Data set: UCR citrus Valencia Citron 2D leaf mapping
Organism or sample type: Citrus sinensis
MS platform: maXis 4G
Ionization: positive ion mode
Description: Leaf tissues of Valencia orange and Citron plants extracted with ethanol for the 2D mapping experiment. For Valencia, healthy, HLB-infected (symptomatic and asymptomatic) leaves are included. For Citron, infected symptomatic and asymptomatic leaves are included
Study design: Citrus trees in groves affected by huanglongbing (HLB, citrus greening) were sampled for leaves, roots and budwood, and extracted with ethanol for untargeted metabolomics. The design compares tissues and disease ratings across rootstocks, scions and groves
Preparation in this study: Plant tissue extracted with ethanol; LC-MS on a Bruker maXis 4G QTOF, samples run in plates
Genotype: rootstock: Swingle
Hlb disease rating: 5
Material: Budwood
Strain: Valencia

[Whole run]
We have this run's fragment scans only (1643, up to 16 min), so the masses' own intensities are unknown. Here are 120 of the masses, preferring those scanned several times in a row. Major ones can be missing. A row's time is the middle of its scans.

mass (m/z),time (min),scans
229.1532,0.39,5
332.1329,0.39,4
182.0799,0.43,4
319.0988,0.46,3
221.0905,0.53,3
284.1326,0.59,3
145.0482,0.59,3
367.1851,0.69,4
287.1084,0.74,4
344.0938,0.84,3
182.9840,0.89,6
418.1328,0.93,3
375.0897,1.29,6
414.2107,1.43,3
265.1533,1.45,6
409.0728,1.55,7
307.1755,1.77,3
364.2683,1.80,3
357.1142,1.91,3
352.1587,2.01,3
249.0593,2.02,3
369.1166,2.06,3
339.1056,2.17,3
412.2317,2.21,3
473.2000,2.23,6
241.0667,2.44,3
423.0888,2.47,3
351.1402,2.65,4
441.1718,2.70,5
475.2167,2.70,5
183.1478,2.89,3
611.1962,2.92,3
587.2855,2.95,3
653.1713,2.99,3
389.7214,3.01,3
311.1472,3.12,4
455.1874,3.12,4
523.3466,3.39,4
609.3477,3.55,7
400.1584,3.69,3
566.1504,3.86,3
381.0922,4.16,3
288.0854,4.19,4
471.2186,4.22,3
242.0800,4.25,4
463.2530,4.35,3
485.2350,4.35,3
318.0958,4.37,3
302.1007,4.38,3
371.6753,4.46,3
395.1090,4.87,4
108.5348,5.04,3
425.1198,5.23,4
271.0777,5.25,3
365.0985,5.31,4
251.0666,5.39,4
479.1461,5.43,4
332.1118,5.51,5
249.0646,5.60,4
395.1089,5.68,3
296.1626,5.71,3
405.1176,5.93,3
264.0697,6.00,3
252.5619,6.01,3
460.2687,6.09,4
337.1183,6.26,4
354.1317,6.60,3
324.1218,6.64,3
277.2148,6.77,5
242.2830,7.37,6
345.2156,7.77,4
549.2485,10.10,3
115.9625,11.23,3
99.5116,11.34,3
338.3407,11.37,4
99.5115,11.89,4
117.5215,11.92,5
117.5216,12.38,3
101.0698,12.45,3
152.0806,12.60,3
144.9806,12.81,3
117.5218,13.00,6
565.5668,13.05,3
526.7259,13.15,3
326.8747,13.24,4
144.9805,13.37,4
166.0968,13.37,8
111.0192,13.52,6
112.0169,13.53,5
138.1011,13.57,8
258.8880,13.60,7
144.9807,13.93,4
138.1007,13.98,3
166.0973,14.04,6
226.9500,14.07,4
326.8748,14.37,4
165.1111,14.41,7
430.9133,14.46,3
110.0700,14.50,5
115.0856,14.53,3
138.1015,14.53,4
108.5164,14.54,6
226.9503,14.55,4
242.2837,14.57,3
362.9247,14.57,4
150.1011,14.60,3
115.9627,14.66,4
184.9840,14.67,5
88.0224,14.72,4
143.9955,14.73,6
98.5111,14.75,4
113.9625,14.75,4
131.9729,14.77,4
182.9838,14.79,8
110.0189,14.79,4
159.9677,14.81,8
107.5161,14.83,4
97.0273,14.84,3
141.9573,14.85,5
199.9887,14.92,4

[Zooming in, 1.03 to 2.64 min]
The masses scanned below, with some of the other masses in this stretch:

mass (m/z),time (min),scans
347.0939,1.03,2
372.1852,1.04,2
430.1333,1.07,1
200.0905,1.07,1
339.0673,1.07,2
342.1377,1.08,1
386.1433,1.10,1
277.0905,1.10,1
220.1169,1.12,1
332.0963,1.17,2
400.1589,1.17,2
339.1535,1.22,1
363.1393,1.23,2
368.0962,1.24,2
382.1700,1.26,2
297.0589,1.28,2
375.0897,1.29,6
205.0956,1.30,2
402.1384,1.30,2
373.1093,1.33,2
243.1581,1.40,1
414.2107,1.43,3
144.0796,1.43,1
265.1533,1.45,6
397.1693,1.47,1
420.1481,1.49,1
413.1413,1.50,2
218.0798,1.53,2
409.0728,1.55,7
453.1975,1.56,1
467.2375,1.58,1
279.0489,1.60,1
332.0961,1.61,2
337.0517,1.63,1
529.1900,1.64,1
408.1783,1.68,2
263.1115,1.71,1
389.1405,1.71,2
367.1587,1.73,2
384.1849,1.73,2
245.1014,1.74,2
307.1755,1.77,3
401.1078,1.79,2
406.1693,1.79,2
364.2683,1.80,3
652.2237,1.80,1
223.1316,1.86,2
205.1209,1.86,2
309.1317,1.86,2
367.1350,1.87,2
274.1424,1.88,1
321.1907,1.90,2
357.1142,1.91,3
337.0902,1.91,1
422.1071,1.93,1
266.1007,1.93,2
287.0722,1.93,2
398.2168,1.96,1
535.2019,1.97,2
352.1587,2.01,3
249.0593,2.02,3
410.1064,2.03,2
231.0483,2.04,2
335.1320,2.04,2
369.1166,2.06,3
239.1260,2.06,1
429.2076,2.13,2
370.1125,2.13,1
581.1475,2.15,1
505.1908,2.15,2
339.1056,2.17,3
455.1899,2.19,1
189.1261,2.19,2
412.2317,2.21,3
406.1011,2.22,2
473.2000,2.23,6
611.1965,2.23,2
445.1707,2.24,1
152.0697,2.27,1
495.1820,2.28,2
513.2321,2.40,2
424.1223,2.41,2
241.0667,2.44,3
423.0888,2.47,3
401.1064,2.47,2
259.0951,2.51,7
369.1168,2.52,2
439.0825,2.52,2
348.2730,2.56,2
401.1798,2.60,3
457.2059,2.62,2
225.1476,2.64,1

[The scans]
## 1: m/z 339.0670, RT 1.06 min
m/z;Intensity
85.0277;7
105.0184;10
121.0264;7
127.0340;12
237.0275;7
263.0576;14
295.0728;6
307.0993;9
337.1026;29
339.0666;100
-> Best ion formula, uncertain: C13H16NaO9+. Another ion of the same compound would help confirm this.

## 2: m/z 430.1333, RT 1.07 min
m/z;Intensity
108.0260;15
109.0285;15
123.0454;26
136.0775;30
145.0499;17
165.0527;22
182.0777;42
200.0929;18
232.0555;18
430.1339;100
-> No annotation.

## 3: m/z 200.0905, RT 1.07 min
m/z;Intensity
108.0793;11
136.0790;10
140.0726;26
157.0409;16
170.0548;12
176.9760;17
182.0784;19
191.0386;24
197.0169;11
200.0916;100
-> Best ion formula, uncertain: C9H14NO4+.

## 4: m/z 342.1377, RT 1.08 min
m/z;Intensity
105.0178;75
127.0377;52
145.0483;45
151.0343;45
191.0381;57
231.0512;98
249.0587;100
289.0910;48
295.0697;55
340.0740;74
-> Best ion formula, uncertain: C12H24NO10+.
Fragment ions: 105.0178 C3H5O4+; 127.0377 C6H7O3+; 145.0483 C6H9O4+; 249.0587 C9H13O8+; 289.0910 C12H17O8+

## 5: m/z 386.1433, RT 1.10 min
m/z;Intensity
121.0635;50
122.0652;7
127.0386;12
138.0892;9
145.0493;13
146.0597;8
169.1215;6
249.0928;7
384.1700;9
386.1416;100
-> Likely formula C17H23NO9 ([M+H]+, ion C17H24NO9+). A better scan would help confirm this.
Fragment ions: 121.0635 C8H9O+; 127.0386 C6H7O3+; 138.0892 C8H12NO+; 145.0493 C6H9O4+; 146.0597 C9H8NO+; 169.1215 C10H17O2+; 249.0928 C10H17O7+; 386.1416 C17H24NO9+ (precursor)
Chance of each structure for C17H23NO9 [M+H]+: NCCc1ccc(OC2OC(COC(=O)CC(=O)O)C(O)C(O)C2O)cc1 (in silico): 17%; none of these: 83%

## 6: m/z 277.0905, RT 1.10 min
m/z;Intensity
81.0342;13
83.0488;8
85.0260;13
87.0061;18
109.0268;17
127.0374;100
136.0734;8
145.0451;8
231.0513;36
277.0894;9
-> Best ion formula, uncertain: C11H17O8+.
Fragment ions: 81.0342 C5H5O+; 83.0488 C5H7O+; 85.0260 C4H5O2+; 87.0061 C3H3O3+; 109.0268 C6H5O2+; 127.0374 C6H7O3+; 277.0894 C11H17O8+ (precursor)

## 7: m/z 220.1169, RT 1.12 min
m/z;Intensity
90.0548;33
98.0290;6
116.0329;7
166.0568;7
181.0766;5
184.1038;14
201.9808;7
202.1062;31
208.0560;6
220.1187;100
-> [M+H]+ of C9H17NO5; best candidate, uncertain: pantothenic acid, CC(C)(CO)C(O)C(=O)NCCC(=O)O.

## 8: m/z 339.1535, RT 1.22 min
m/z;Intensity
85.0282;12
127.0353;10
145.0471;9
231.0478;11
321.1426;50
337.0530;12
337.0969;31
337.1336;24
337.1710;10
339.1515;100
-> Losses from the precursor: H2O to 321.1426.

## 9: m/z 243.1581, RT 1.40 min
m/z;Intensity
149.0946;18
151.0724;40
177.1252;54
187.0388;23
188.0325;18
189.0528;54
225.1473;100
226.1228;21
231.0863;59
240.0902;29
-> Losses from the precursor: H2O to 225.1473.

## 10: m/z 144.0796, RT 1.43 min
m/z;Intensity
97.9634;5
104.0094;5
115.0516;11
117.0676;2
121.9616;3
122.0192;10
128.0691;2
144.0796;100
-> Best ion formula, uncertain: C10H10N+. A better scan would help confirm this.

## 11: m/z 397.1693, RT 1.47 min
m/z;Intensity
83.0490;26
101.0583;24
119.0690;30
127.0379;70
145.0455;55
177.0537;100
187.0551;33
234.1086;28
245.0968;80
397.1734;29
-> Formula candidates: C17H25N4O7+, score 0.15. Small ions: 119.0690 C5H11O3+.

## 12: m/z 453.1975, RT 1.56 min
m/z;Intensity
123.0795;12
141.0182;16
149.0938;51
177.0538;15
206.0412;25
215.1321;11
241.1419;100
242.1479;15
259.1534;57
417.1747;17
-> Losses from the precursor: 2 H2O to 417.1747.

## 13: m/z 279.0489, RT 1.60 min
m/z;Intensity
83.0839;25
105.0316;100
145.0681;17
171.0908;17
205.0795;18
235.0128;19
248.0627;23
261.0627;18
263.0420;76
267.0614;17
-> Small ions: 83.0839 C6H11+.

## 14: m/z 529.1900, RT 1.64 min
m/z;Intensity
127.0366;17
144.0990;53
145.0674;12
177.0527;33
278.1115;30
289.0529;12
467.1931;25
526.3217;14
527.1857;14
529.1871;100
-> Best ion formula, uncertain: C22H34NaO13+. Another ion of the same compound would help confirm this.

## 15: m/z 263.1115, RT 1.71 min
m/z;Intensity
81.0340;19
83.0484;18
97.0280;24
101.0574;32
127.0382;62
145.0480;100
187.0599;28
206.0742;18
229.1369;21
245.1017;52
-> Best ion formula, uncertain: C11H19O7+.
Fragment ions: 81.0340 C5H5O+; 83.0484 C5H7O+; 97.0280 C5H5O2+; 101.0574 C5H9O2+; 127.0382 C6H7O3+; 145.0480 C6H9O4+; 187.0599 C8H11O5+; 245.1017 C11H17O6+

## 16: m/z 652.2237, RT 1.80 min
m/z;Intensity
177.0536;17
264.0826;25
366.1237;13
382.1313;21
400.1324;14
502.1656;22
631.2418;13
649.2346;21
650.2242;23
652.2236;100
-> Likely formula C30H37NO15 ([M+H]+, ion C30H38NO15+). A better scan would help confirm this.
Fragment ions: 177.0536 C10H9O3+; 264.0826 C13H14NO5+; 366.1237 C10H24NO13+; 382.1313 C14H24NO11+; 502.1656 C25H28NO10+; 652.2236 C30H38NO15+ (precursor)

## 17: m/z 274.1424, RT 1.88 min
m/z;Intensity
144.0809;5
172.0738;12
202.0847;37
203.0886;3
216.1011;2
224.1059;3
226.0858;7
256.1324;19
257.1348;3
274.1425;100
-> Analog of Ribalinine (Cn1c2c(c(=O)c3ccccc31)CC(O)C(C)(C)O2); mass difference +14.0157, +CH2. So [M+H]+ of C16H19NO3. The link is tentative.
Fragment ions: 144.0809 C10H10N+; 172.0738 C11H10NO+; 202.0847 C12H12NO2+; 216.1011 C13H14NO2+; 224.1059 C15H14NO+; 226.0858 C14H12NO2+; 256.1324 C16H18NO2+; 274.1425 C16H20NO3+ (precursor)

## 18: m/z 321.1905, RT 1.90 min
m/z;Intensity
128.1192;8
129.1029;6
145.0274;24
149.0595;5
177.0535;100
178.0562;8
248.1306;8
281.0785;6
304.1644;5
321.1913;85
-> Likely formula C16H24N4O3 ([M+H]+, ion C16H25N4O3+). Likely class: Cinnamic acids and derivatives.
Fragment ions: 129.1029 C6H13N2O+; 145.0274 C9H5O2+; 149.0595 C9H9O2+; 177.0535 C10H9O3+; 304.1644 C16H22N3O3+; 321.1913 C16H25N4O3+ (precursor)
Chance of each structure for C16H24N4O3 [M+H]+: CN=C(N)NCCCCNC(=O)C=Cc1ccc(O)c(OC)c1 (in silico): 20%; none of these: 80%

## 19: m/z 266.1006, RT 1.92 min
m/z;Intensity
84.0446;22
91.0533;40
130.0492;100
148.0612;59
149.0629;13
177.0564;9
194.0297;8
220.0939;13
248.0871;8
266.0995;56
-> Likely formula C13H15NO5 ([M+H]+, ion C13H16NO5+). Likely class: Carboxylic acids and derivatives.
Fragment ions: 84.0446 C4H6NO+; 91.0533 C7H7+; 130.0492 C5H8NO3+; 148.0612 C5H10NO4+; 220.0939 C12H14NO3+; 248.0871 C13H14NO4+; 266.0995 C13H16NO5+ (precursor)
Chance of each structure for C13H15NO5 [M+H]+: N-Phenylacetylglutamic acid, O=C(O)CCC(NC(=O)Cc1ccccc1)C(=O)O: 26%; none of these: 74%

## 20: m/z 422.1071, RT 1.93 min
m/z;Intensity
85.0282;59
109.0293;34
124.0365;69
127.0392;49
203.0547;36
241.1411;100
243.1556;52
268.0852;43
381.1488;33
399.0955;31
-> Best ion formula, uncertain: C19H20NO10+. Another ion of the same compound would help confirm this.

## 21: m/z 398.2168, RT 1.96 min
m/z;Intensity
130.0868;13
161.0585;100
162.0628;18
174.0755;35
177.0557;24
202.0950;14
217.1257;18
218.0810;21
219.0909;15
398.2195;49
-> No annotation.

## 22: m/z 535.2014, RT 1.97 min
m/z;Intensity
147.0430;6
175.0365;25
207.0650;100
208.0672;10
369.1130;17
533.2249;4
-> Likely formula C23H34O14 ([M+H]+, ion C23H35O14+). Likely class: Fatty Acyls.
Fragment ions: 147.0430 C9H7O2+; 175.0365 C10H7O3+; 207.0650 C11H11O4+; 369.1130 C17H21O9+
Chance of each structure for C23H34O14 [M+H]+: COc1cc(C=CC(=O)OCC2OC(OCC(O)C(O)C(O)C(C)O)C(O)C(O)C2O)cc(OC)c1O (in silico): 20%; none of these: 80%

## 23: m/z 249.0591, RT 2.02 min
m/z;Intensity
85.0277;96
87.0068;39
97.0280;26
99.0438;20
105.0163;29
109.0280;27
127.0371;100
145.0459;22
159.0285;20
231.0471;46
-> Ion formula C9H13O8+; adduct and structure open. Possibly formed in the source.
Fragment ions: 85.0277 C4H5O2+; 87.0068 C3H3O3+; 97.0280 C5H5O2+; 99.0438 C5H7O2+; 105.0163 C3H5O4+; 109.0280 C6H5O2+; 127.0371 C6H7O3+; 159.0285 C6H7O5+; 231.0471 C9H11O7+

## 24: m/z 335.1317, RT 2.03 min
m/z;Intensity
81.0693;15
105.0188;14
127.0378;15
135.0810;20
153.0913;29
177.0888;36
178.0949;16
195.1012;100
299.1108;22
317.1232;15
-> Ion formula C14H23O9+; adduct and structure open. Another ion of the same compound would help confirm this.
Fragment ions: 81.0693 C6H9+; 105.0188 C3H5O4+; 127.0378 C6H7O3+; 135.0810 C9H11O+; 153.0913 C9H13O2+; 177.0888 C11H13O2+; 195.1012 C11H15O3+; 299.1108 C14H19O7+; 317.1232 C14H21O8+

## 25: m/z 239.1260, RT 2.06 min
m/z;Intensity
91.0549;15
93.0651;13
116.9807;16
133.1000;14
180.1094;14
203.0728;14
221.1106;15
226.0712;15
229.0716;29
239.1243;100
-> Best ion formula, uncertain: C13H19O4+. A better scan would help confirm this. Much of the strong signal is not assigned to this ion.

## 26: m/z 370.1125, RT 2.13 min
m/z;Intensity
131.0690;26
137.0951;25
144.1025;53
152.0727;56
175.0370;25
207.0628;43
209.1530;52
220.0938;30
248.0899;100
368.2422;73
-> Best ion formula, uncertain: C16H20NO9+. Another ion of the same compound would help confirm this.

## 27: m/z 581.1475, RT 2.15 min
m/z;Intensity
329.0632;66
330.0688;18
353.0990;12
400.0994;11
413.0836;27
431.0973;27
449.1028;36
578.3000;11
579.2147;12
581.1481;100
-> Ion formula C26H29O15+; adduct and structure open.
Fragment ions: 329.0632 C17H13O7+; 353.0990 C20H17O6+; 413.0836 C21H17O9+; 449.1028 C21H21O11+; 581.1481 C26H29O15+ (precursor)

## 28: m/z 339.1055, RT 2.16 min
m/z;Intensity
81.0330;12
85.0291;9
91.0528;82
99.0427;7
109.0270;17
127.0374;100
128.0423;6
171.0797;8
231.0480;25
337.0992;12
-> Ion formula C16H19O8+; adduct and structure open.
Fragment ions: 81.0330 C5H5O+; 85.0291 C4H5O2+; 91.0528 C7H7+; 99.0427 C5H7O2+; 109.0270 C6H5O2+; 127.0374 C6H7O3+; 171.0797 C12H11O+; 231.0480 C9H11O7+

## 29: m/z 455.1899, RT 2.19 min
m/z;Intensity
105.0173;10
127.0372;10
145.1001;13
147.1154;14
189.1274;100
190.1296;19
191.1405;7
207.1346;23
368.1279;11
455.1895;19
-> Ion formula C22H31O10+; adduct and structure open.
Fragment ions: 105.0173 C3H5O4+; 127.0372 C6H7O3+; 145.1001 C11H13+; 147.1154 C11H15+; 189.1274 C13H17O+; 191.1405 C13H19O+; 207.1346 C13H19O2+; 455.1895 C22H31O10+ (precursor)

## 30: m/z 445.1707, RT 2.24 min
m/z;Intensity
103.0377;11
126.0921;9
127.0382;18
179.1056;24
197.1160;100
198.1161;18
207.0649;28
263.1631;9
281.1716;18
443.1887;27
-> Best ion formula, uncertain: C20H29O11+.
Fragment ions: 103.0377 C4H7O3+; 127.0382 C6H7O3+; 179.1056 C11H15O2+; 197.1160 C11H17O3+; 207.0649 C11H11O4+; 263.1631 C16H23O3+; 281.1716 C16H25O4+

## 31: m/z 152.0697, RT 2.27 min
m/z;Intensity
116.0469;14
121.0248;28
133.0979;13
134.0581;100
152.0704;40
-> Likely formula C8H9NO2 ([M+H]+, ion C8H10NO2+).
Fragment ions: 116.0469 C8H6N+; 134.0581 C8H8NO+; 152.0704 C8H10NO2+ (precursor)
Chance of each structure for C8H9NO2 [M+H]+: N-Methylanthranilic Acid, CNc1ccccc1C(=O)O: 16%; 2-Amino-3-methylbenzoic acid, Cc1cccc(C(=O)O)c1N: 7%; none of these: 77%

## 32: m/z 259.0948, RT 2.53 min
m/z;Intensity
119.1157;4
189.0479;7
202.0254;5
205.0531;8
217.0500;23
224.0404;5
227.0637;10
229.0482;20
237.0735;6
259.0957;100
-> Ion formula C15H15O4+; adduct and structure open.

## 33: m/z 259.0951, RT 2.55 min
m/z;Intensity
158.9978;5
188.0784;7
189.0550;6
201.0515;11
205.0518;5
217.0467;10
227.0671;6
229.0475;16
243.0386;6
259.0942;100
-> Best ion formula, uncertain: C15H15O4+.

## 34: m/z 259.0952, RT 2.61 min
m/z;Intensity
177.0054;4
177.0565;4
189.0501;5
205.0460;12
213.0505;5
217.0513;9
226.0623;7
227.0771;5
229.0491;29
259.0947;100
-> Best ion formula, uncertain: C15H15O4+.
Fragment ions: 205.0460 C11H9O4+; 213.0505 C13H9O3+; 229.0491 C13H9O4+; 259.0947 C15H15O4+ (precursor)

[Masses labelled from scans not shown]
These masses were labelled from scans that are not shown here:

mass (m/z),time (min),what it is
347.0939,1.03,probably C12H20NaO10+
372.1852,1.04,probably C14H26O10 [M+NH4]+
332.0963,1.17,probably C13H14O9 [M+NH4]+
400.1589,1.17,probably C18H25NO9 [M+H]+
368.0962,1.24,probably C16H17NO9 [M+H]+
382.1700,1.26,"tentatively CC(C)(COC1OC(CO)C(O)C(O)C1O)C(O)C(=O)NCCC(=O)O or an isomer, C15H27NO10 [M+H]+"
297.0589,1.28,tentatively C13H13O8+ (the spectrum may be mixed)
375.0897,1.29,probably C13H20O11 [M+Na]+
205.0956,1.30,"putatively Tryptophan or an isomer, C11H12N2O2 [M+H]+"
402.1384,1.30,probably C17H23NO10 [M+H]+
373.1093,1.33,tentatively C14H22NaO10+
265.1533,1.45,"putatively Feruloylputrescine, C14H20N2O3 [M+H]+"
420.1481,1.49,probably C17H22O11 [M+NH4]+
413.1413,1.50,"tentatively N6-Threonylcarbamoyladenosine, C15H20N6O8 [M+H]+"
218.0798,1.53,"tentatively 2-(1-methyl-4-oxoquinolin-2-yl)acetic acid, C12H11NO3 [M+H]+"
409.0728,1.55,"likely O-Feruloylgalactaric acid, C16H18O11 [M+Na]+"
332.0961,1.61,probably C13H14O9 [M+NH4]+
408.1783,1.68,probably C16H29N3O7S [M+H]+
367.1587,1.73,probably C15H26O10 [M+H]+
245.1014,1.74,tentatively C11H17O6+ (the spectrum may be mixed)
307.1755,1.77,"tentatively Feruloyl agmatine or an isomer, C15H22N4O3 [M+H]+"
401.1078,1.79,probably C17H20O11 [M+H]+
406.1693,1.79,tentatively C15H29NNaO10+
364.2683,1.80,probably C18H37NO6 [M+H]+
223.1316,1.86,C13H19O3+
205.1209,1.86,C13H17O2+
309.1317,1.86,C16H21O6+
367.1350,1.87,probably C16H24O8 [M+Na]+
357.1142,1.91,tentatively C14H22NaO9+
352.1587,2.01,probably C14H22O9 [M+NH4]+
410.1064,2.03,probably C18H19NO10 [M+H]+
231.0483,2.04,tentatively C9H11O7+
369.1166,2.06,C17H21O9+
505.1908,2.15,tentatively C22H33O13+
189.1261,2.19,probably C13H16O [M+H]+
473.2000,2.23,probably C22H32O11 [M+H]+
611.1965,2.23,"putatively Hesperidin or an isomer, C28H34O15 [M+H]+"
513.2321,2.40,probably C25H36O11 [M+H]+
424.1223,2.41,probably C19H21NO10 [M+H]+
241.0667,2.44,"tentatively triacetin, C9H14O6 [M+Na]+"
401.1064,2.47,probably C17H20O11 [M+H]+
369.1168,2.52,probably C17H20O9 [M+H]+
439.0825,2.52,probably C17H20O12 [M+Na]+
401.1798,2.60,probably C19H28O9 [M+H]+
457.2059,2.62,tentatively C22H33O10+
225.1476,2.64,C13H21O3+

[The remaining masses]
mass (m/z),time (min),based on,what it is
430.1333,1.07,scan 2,no label
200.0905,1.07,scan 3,tentatively C9H14NO4+
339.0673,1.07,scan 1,tentatively C13H16NaO9+
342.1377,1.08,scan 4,tentatively C12H24NO10+
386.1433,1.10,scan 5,probably C17H23NO9 [M+H]+
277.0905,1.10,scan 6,tentatively C11H17O8+
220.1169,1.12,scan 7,"tentatively pantothenic acid, C9H17NO5 [M+H]+"
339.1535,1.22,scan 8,no label
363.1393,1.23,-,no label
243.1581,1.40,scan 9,no label
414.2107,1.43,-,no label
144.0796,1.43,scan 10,tentatively C10H10N+
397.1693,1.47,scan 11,no label
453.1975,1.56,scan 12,no label
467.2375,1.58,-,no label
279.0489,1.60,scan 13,no label
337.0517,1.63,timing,probably [M+Na]+ of the molecule that gives 332.0961 (C13H14O9)
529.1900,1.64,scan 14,tentatively C22H34NaO13+
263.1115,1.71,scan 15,tentatively C11H19O7+
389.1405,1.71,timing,probably [M+Na]+ of the molecule that gives 367.1587 (C15H26O10)
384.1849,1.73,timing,probably [M+NH4]+ of the molecule that gives 367.1587 (C15H26O10)
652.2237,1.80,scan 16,probably C30H37NO15 [M+H]+
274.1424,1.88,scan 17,probably C16H19NO3 [M+H]+
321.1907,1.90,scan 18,probably C16H24N4O3 [M+H]+
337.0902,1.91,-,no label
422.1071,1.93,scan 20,tentatively C19H20NO10+
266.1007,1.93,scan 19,probably C13H15NO5 [M+H]+
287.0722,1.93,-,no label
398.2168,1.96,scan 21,no label
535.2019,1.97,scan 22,probably C23H34O14 [M+H]+
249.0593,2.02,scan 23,C9H13O8+
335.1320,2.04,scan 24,probably C14H23O9+
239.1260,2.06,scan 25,tentatively C13H19O4+ (the spectrum may be mixed)
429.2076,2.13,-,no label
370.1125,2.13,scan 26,tentatively C16H20NO9+
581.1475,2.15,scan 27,C26H29O15+
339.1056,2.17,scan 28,C16H19O8+
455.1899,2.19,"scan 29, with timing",probably [M+H-H2O]+ of the molecule that gives 473.2000 (C22H32O11)
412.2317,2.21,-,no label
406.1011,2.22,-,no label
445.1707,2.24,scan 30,tentatively C20H29O11+
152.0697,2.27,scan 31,probably C8H9NO2 [M+H]+
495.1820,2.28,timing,probably [M+Na]+ of the molecule that gives 473.2000 (C22H32O11)
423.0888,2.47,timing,probably [M+Na]+ of the molecule that gives 401.1064 (C17H20O11)
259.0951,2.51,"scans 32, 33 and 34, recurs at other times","probably C15H15O4+ (perhaps background, or a peak's tail)"
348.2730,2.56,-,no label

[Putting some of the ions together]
- At 1.61 min, 2 masses probably come from one molecule, C13H14O9: 332.0961 [M+NH4]+ and 337.0517 [M+Na]+.
- At 1.73 min, 3 masses probably come from one molecule, C15H26O10: 367.1587 [M+H]+, 389.1405 [M+Na]+ and 384.1849 [M+NH4]+.
- At 2.23 min, 3 masses probably come from one molecule, C22H32O11: 473.2000 [M+H]+, 495.1820 [M+Na]+ and 455.1899 [M+H-H2O]+.
- At 2.47 min, 2 masses probably come from one molecule, C17H20O11: 401.1064 [M+H]+ and 423.0888 [M+Na]+.